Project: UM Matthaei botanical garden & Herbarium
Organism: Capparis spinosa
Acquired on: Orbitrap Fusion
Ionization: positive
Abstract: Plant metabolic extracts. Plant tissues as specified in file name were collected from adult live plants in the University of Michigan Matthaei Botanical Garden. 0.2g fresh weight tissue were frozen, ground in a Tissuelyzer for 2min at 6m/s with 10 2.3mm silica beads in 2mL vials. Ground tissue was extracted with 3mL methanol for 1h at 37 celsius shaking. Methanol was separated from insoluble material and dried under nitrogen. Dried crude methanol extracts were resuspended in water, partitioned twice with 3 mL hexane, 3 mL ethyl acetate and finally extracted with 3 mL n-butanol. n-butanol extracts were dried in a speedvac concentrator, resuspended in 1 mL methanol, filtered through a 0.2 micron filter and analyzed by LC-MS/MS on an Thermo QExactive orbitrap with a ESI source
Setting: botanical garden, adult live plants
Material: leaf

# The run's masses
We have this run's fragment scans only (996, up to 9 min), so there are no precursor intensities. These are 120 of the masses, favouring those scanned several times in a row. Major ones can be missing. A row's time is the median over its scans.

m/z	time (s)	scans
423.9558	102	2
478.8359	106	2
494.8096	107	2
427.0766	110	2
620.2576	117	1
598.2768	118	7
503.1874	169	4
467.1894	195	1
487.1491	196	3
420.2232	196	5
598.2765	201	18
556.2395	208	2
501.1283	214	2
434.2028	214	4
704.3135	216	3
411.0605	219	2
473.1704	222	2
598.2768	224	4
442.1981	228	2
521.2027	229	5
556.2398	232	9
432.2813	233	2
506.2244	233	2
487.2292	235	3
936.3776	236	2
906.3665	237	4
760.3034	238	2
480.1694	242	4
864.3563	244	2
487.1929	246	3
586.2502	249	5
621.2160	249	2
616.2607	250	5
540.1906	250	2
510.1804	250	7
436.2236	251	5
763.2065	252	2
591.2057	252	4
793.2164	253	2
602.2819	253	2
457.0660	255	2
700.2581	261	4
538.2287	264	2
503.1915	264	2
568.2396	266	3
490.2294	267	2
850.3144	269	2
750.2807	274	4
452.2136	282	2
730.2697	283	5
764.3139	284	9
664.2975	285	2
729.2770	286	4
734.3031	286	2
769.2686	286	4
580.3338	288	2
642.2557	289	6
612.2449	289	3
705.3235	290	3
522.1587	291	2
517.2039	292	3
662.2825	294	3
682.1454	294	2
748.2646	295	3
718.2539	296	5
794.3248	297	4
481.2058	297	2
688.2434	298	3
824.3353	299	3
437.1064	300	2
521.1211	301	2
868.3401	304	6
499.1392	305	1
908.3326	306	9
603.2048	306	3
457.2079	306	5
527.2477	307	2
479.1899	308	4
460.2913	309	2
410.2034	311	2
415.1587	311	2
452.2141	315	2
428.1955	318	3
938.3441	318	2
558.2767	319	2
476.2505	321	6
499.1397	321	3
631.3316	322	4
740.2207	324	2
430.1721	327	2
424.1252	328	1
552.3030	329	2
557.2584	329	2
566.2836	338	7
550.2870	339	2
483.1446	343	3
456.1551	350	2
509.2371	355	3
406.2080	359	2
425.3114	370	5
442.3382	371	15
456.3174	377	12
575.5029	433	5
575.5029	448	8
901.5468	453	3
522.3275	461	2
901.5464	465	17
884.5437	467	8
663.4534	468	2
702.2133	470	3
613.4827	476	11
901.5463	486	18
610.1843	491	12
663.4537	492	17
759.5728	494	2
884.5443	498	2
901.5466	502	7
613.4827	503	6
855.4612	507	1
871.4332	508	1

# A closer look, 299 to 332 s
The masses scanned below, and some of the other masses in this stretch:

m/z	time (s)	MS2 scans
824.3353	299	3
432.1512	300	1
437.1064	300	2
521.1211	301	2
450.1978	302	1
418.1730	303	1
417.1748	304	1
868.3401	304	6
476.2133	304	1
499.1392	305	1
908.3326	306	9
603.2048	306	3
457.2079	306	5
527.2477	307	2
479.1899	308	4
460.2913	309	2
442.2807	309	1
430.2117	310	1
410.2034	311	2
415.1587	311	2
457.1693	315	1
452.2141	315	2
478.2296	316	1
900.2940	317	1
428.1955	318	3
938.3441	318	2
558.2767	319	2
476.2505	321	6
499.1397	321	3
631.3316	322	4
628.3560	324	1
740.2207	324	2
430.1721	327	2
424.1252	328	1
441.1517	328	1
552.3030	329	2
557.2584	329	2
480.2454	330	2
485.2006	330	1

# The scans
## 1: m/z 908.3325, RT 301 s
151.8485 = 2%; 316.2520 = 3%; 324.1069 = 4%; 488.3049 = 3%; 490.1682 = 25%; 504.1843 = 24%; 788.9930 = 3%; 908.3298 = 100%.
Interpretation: Ion formula probably C39H56NO23+. The selected precursor is its M+2 isotope peak. Estimated probability 0.68.

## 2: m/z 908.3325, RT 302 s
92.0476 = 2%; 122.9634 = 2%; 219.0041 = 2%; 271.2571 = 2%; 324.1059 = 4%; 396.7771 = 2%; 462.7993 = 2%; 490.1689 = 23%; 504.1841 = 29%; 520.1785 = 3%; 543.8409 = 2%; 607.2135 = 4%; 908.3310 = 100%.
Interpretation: Ion formula probably C39H56NO23+. The selected precursor is its M+2 isotope peak. Estimated probability 0.58.

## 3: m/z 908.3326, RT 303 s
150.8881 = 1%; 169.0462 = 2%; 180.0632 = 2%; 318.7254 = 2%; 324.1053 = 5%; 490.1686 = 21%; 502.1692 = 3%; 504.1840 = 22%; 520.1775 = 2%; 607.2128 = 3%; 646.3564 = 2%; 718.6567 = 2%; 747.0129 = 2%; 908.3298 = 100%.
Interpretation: Ion formula probably C39H56NO23+. The selected precursor is its M+2 isotope peak. Estimated probability 0.58.

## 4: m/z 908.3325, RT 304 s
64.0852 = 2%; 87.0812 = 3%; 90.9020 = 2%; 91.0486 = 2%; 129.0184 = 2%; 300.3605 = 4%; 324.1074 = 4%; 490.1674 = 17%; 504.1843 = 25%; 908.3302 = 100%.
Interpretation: Ion formula probably C39H56NO23+. The selected precursor is its M+2 isotope peak. Estimated probability 0.62.

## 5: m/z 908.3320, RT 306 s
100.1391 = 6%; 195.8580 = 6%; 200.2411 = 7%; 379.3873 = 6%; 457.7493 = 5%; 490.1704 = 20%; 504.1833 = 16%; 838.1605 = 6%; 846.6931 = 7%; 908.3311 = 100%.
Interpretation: Ion formula probably C39H56NO23+. The selected precursor is its M+2 isotope peak.

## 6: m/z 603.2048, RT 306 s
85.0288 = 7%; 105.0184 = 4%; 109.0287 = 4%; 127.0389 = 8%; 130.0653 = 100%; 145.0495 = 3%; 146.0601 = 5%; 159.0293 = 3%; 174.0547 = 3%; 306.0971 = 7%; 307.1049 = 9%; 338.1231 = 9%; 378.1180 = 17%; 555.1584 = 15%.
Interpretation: C25H35N2O15+; most likely C25H31NO15 as [M+NH4]+. No structure assigned. Estimated probability 0.76.
Peak assignments:
  85.0288 C4H5O2+
  127.0389 C6H7O3+
  130.0653 C9H8N+
  146.0601 C9H8NO+
  306.0971 C15H16NO6+
  338.1231 C16H20NO7+
  378.1180 C18H20NO8+
  555.1584 C24H29NO14+•

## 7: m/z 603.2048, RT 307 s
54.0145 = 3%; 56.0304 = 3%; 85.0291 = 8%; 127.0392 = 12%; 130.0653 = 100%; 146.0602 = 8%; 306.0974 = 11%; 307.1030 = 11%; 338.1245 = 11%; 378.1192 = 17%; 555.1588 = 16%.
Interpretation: C25H35N2O15+; most likely C25H31NO15 as [M+NH4]+. No structure assigned. Estimated probability 0.77.
Peak assignments:
  85.0291 C4H5O2+
  127.0392 C6H7O3+
  130.0653 C9H8N+
  146.0602 C9H8NO+
  306.0974 C15H16NO6+
  307.1030 C12H19O9+
  338.1245 C16H20NO7+
  378.1192 C18H20NO8+
  555.1588 C24H29NO14+•

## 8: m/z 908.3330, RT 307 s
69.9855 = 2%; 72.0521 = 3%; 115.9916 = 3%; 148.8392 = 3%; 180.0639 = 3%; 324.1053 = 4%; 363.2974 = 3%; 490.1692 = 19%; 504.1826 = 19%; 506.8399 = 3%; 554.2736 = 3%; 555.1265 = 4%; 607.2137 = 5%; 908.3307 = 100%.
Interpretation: Ion formula probably C39H56NO23+. The selected precursor is its M+2 isotope peak. Estimated probability 0.63.

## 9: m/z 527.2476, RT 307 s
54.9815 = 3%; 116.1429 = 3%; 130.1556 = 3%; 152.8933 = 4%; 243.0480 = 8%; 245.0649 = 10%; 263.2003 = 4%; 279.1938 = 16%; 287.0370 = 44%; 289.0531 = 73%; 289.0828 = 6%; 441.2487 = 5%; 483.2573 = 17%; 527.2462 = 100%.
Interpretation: C24H40NaO11+; most likely C24H40O11 as [M+Na]+. No structure assigned. Estimated probability 0.88.
Peak assignments:
  243.0480 C8H12NaO7+
  245.0649 C10H13O7+
  263.2003 C17H27O2+
  279.1938 C15H28NaO3+
  287.0370 C9H12NaO9+
  289.0531 C9H14NaO9+
  441.2487 C23H37O8+ (loss of CH3NaO3)
  483.2573 C23H40NaO9+ (loss of CO2)
  527.2462 C24H40NaO11+ precursor

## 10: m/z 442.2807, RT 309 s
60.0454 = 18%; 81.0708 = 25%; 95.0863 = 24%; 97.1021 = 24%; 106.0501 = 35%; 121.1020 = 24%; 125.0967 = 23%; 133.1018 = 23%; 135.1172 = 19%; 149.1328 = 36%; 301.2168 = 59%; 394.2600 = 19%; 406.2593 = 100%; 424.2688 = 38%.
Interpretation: C23H40NO7+; most likely C23H39NO7 as [M+H]+. No structure assigned. Estimated probability 0.82.
Peak assignments:
  60.0454 C2H6NO+
  81.0708 C6H9+
  95.0863 C7H11+
  97.1021 C7H13+
  106.0501 C3H8NO3+
  121.1020 C9H13+
  125.0967 C8H13O+
  133.1018 C10H13+
  135.1172 C10H15+
  149.1328 C11H17+
  301.2168 C20H29O2+
  394.2600 C22H36NO5+ (loss of CH4O2)
  406.2593 C23H36NO5+ (loss of 2 H2O)
  424.2688 C23H38NO6+ (loss of H2O)

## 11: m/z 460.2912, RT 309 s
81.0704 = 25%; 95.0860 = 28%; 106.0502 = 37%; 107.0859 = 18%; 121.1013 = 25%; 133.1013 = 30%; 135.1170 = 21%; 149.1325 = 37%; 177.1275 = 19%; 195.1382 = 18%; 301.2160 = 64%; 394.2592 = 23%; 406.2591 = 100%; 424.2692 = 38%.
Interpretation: Ion formula probably C23H42NO8+. Estimated probability 0.70.
Peak assignments:
  81.0704 C6H9+
  95.0860 C7H11+
  106.0502 C3H8NO3+
  107.0859 C8H11+
  121.1013 C9H13+
  133.1013 C10H13+
  135.1170 C10H15+
  149.1325 C11H17+
  177.1275 C12H17O+
  195.1382 C12H19O2+
  301.2160 C20H29O2+
  394.2592 C22H36NO5+
  406.2591 C23H36NO5+ (loss of 3 H2O)
  424.2692 C23H38NO6+ (loss of 2 H2O)

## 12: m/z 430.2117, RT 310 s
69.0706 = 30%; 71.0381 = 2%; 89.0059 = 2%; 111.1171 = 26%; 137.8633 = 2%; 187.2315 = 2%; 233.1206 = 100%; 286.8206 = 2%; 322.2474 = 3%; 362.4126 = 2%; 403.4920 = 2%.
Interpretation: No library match. Formula: undetermined. By mass alone: 111.1171 C8H15+, 69.0706 C5H9+.

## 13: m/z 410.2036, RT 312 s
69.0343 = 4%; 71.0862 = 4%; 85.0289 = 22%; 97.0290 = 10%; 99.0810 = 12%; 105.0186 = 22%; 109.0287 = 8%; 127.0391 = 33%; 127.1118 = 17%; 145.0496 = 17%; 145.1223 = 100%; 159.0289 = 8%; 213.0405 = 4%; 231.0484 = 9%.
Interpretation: C17H32NO10+; most likely C17H28O10 as [M+NH4]+. No structure assigned. Estimated probability 0.99.
Peak assignments:
  69.0343 C4H5O+
  85.0289 C4H5O2+
  97.0290 C5H5O2+
  99.0810 C6H11O+
  105.0186 C3H5O4+
  109.0287 C6H5O2+
  127.0391 C6H7O3+
  127.1118 C8H15O+
  145.0496 C6H9O4+
  145.1223 C8H17O2+
  159.0289 C6H7O5+
Chance of each structure for C17H28O10 [M+NH4]+:
  CCCCCC(=O)CCOC1OC(COC(=O)CC(=O)O)C(O)C(O)C1O (in silico): 0.21
  other: 0.79

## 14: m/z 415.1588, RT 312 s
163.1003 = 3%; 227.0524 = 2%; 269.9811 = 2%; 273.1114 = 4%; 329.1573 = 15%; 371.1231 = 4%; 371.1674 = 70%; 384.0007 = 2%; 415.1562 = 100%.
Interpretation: Appears at about the same time as scan 13, and together they fit one molecule, C17H28O10, as [M+NH4]+ there and [M+Na]+ here. That would make the ion C17H28NaO10+.
Peak assignments:
  273.1114 C16H17O4+
  329.1573 C14H26NaO7+ (loss of C3H2O3)
  371.1674 C16H28NaO8+ (loss of CO2)
  415.1562 C17H28NaO10+ precursor

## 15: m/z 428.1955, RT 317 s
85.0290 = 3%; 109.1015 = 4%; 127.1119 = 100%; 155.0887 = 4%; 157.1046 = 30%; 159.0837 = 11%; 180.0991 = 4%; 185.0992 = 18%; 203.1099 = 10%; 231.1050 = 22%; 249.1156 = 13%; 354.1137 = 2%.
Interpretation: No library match. Tentative formulas, best first: C17H34NO9S+, score 0.25. By mass alone: 127.1119 C8H15O+.

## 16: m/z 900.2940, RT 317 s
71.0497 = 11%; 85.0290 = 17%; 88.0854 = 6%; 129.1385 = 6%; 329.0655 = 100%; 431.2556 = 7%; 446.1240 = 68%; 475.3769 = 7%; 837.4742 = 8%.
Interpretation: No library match. Formula: undetermined. By mass alone: 129.1385 C7H17N2+, 85.0290 C4H5O2+, 71.0497 C4H7O+.

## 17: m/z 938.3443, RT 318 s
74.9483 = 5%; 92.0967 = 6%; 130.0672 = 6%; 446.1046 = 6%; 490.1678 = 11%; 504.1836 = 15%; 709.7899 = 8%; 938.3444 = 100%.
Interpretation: Ion formula probably C44H58NO21+. The selected precursor is its M+2 isotope peak. Estimated probability 0.51.

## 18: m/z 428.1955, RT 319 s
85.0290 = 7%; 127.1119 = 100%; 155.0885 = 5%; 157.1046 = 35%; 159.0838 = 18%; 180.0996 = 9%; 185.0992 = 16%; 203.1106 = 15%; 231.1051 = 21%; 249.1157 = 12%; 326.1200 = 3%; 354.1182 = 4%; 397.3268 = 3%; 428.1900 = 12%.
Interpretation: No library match. Tentative formulas, best first: C17H34NO9S+, score 0.22. By mass alone: 127.1119 C8H15O+, 85.0290 C4H5O2+.

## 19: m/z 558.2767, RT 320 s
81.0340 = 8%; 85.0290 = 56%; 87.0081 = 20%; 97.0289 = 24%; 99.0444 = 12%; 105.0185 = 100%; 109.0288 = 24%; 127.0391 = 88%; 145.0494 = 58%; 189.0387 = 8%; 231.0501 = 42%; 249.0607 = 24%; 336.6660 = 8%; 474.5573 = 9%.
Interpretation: C23H44NO14+; most likely C23H40O14 as [M+NH4]+. No structure assigned. Estimated probability 0.97.
Peak assignments:
  81.0340 C5H5O+
  85.0290 C4H5O2+
  87.0081 C3H3O3+
  97.0289 C5H5O2+
  99.0444 C5H7O2+
  105.0185 C3H5O4+
  109.0288 C6H5O2+
  127.0391 C6H7O3+
  145.0494 C6H9O4+
  189.0387 C7H9O6+
  231.0501 C9H11O7+
  249.0607 C9H13O8+

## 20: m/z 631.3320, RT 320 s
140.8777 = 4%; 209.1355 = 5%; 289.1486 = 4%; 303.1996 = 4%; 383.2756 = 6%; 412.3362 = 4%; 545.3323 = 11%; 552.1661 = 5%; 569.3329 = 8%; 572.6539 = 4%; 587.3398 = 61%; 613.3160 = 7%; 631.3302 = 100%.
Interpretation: Ion formula probably C29H52NaO13+. A better scan would help confirm this. Estimated probability 0.72.
Peak assignments:
  383.2756 C20H40NaO5+
  587.3398 C28H52NaO11+ (loss of CO2)
  631.3302 C29H52NaO13+ precursor

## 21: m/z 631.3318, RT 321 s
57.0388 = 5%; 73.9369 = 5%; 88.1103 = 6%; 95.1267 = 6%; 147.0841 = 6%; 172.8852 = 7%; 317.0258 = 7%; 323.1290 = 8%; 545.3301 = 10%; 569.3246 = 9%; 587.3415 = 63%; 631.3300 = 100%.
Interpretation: C29H52NaO13+; most likely C29H52O13 as [M+Na]+. No structure assigned. A better scan would help confirm this. Estimated probability 0.77.
Peak assignments:
  323.1290 C20H19O4+
  545.3301 C26H50NaO10+ (loss of C3H2O3)
  587.3415 C28H52NaO11+ (loss of CO2)
  631.3300 C29H52NaO13+ precursor

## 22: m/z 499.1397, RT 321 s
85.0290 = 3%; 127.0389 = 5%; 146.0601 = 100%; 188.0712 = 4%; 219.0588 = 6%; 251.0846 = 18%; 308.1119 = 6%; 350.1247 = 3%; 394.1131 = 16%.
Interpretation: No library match. Tentative formulas, best first: C21H27N2O10S+, score 0.12. By mass alone: 127.0389 C6H7O3+.

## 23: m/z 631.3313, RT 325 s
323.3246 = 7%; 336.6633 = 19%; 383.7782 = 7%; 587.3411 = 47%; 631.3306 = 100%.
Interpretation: C29H52NaO13+; most likely C29H52O13 as [M+Na]+. No structure assigned. A better scan would help confirm this. Estimated probability 0.77.
Peak assignments:
  587.3411 C28H52NaO11+ (loss of CO2)
  631.3306 C29H52NaO13+ precursor

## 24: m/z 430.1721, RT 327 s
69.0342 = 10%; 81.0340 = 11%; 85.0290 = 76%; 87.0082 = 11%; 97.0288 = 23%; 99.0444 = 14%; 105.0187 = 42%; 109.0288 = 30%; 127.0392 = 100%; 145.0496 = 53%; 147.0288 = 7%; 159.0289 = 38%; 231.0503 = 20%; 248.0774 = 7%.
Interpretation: [M+NH4]+ of C19H24O10; a weak lead is C=CCc1ccc(OC2OC(COC(=O)CC(=O)O)C(O)C(O)C2O)c(OC)c1 or something close to it. Estimated probability 0.50.
Peak assignments:
  69.0342 C4H5O+
  81.0340 C5H5O+
  85.0290 C4H5O2+
  87.0082 C3H3O3+
  97.0288 C5H5O2+
  99.0444 C5H7O2+
  105.0187 C3H5O4+
  109.0288 C6H5O2+
  127.0392 C6H7O3+
  145.0496 C6H9O4+
  147.0288 C5H7O5+
  159.0289 C6H7O5+
  231.0503 C9H11O7+ (loss of C10H17NO3)
  248.0774 C9H14NO7+ (loss of C10H14O3)
Chance of each structure for C19H24O10 [M+NH4]+:
  C=CCc1ccc(OC2OC(COC(=O)CC(=O)O)C(O)C(O)C2O)c(OC)c1: 0.26
  other: 0.74

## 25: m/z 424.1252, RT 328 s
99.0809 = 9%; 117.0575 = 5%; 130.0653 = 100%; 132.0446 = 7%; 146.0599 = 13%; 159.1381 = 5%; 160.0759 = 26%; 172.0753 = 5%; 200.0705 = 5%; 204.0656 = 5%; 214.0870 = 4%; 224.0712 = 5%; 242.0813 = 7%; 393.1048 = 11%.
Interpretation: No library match. Tentative formulas, best first: C19H22NO10+, score 0.45. By mass alone: 159.1381 C9H19O2+, 130.0653 C9H8N+, 99.0809 C6H11O+. Often a marker: 130.0653 (indole methylene); isomers are possible.

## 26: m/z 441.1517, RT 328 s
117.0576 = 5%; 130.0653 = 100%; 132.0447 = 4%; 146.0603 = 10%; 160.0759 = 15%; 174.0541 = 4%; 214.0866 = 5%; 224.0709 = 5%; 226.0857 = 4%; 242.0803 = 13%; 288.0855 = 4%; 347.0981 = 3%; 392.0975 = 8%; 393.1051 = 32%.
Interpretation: Ion formula probably C19H25N2O10+. A better scan would help confirm this. Estimated probability 0.62.
Peak assignments:
  130.0653 C9H8N+
  132.0447 C8H6NO+
  146.0603 C9H8NO+
  160.0759 C10H10NO+
  214.0866 C13H12NO2+
  224.0709 C14H10NO2+
  226.0857 C14H12NO2+
  242.0803 C14H12NO3+ (loss of C5H13NO7)
  392.0975 C18H18NO9+
  393.1051 C18H19NO9+•

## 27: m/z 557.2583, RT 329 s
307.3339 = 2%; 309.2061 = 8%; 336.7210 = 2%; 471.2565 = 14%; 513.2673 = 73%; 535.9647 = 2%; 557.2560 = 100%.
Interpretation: C25H42NaO12+; most likely C25H42O12 as [M+Na]+. No structure assigned. Estimated probability 0.87.
Peak assignments:
  309.2061 C18H29O4+
  471.2565 C22H40NaO9+ (loss of C3H2O3)
  513.2673 C24H42NaO10+ (loss of CO2)
  557.2560 C25H42NaO12+ precursor

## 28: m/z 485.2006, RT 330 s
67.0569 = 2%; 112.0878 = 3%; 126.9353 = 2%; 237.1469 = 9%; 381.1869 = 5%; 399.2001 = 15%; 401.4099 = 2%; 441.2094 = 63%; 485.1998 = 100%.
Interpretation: C21H34NaO11+; most likely C21H34O11 as [M+Na]+. No structure assigned. Estimated probability 0.98.
Peak assignments:
  237.1469 C12H22NaO3+
  399.2001 C18H32NaO8+ (loss of C3H2O3)
  441.2094 C20H34NaO9+ (loss of CO2)
  485.1998 C21H34NaO11+ precursor

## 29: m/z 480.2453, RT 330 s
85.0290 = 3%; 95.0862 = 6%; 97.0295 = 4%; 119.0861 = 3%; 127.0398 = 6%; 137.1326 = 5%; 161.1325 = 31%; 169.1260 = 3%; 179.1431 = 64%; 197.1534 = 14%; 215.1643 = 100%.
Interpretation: Comes out with scan 28, and the two masses fit one molecule, C21H34O11, as [M+Na]+ there and [M+NH4]+ here. So this ion is probably C21H38NO11+.
Peak assignments:
  95.0862 C7H11+
  127.0398 C6H7O3+
  137.1326 C10H17+
  161.1325 C12H17+
  179.1431 C12H19O+
  197.1534 C12H21O2+
  215.1643 C12H23O3+

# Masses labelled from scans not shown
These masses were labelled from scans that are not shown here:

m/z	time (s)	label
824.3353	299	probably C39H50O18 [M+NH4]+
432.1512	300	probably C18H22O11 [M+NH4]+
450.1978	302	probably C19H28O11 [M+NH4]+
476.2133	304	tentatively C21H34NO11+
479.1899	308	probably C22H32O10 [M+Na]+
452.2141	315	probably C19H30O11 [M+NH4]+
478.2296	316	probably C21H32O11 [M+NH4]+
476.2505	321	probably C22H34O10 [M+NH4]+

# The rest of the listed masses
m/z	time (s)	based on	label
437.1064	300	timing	probably [M+Na]+ of the molecule that gives 432.1512 (C18H22O11)
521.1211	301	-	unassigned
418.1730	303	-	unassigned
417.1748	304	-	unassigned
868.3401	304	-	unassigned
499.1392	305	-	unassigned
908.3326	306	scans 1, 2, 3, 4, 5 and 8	perhaps an isotope peak of C39H56NO23+
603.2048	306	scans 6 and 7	probably C25H31NO15 [M+NH4]+
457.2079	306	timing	probably [M+H]+ of the molecule that gives 479.1899 (C22H32O10)
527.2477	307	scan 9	probably C24H40O11 [M+Na]+
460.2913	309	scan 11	tentatively C23H42NO8+
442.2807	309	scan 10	probably C23H39NO7 [M+H]+
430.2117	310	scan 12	unassigned
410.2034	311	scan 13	probably C17H28O10 [M+NH4]+
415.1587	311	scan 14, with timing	probably [M+Na]+ of the molecule that gives 410.2034 (C17H28O10)
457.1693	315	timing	probably [M+Na]+ of the molecule that gives 452.2141 (C19H30O11)
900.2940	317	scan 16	unassigned
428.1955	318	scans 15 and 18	unassigned
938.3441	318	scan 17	perhaps an isotope peak of C44H58NO21+
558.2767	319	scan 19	probably C23H40O14 [M+NH4]+
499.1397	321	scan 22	unassigned
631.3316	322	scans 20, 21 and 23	probably C29H52O13 [M+Na]+
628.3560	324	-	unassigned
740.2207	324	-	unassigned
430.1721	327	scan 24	tentatively C=CCc1ccc(OC2OC(COC(=O)CC(=O)O)C(O)C(O)C2O)c(OC)c1 or an isomer, C19H24O10 [M+NH4]+
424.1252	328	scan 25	unassigned
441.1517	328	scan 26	tentatively C19H25N2O10+
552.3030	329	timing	probably [M+NH4]+ of the molecule that gives 557.2584 (C25H42O12)
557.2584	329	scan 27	probably C25H42O12 [M+Na]+
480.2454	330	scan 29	probably C21H34O11 [M+NH4]+
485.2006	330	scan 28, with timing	probably [M+Na]+ of the molecule that gives 480.2454 (C21H34O11)

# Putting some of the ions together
- At 300 s, 2 masses probably come from one molecule, C18H22O11: 432.1512 [M+NH4]+ and 437.1064 [M+Na]+.
- At 308 s, 2 masses probably come from one molecule, C22H32O10: 479.1899 [M+Na]+ and 457.2079 [M+H]+.
- At 311 s, 2 masses probably come from one molecule, C17H28O10: 410.2034 [M+NH4]+ and 415.1587 [M+Na]+.
- At 315 s, 2 masses probably come from one molecule, C19H30O11: 452.2141 [M+NH4]+ and 457.1693 [M+Na]+.
- At 329 s, 2 masses probably come from one molecule, C25H42O12: 557.2584 [M+Na]+ and 552.3030 [M+NH4]+.
- At 330 s, 2 masses probably come from one molecule, C21H34O11: 480.2454 [M+NH4]+ and 485.2006 [M+Na]+.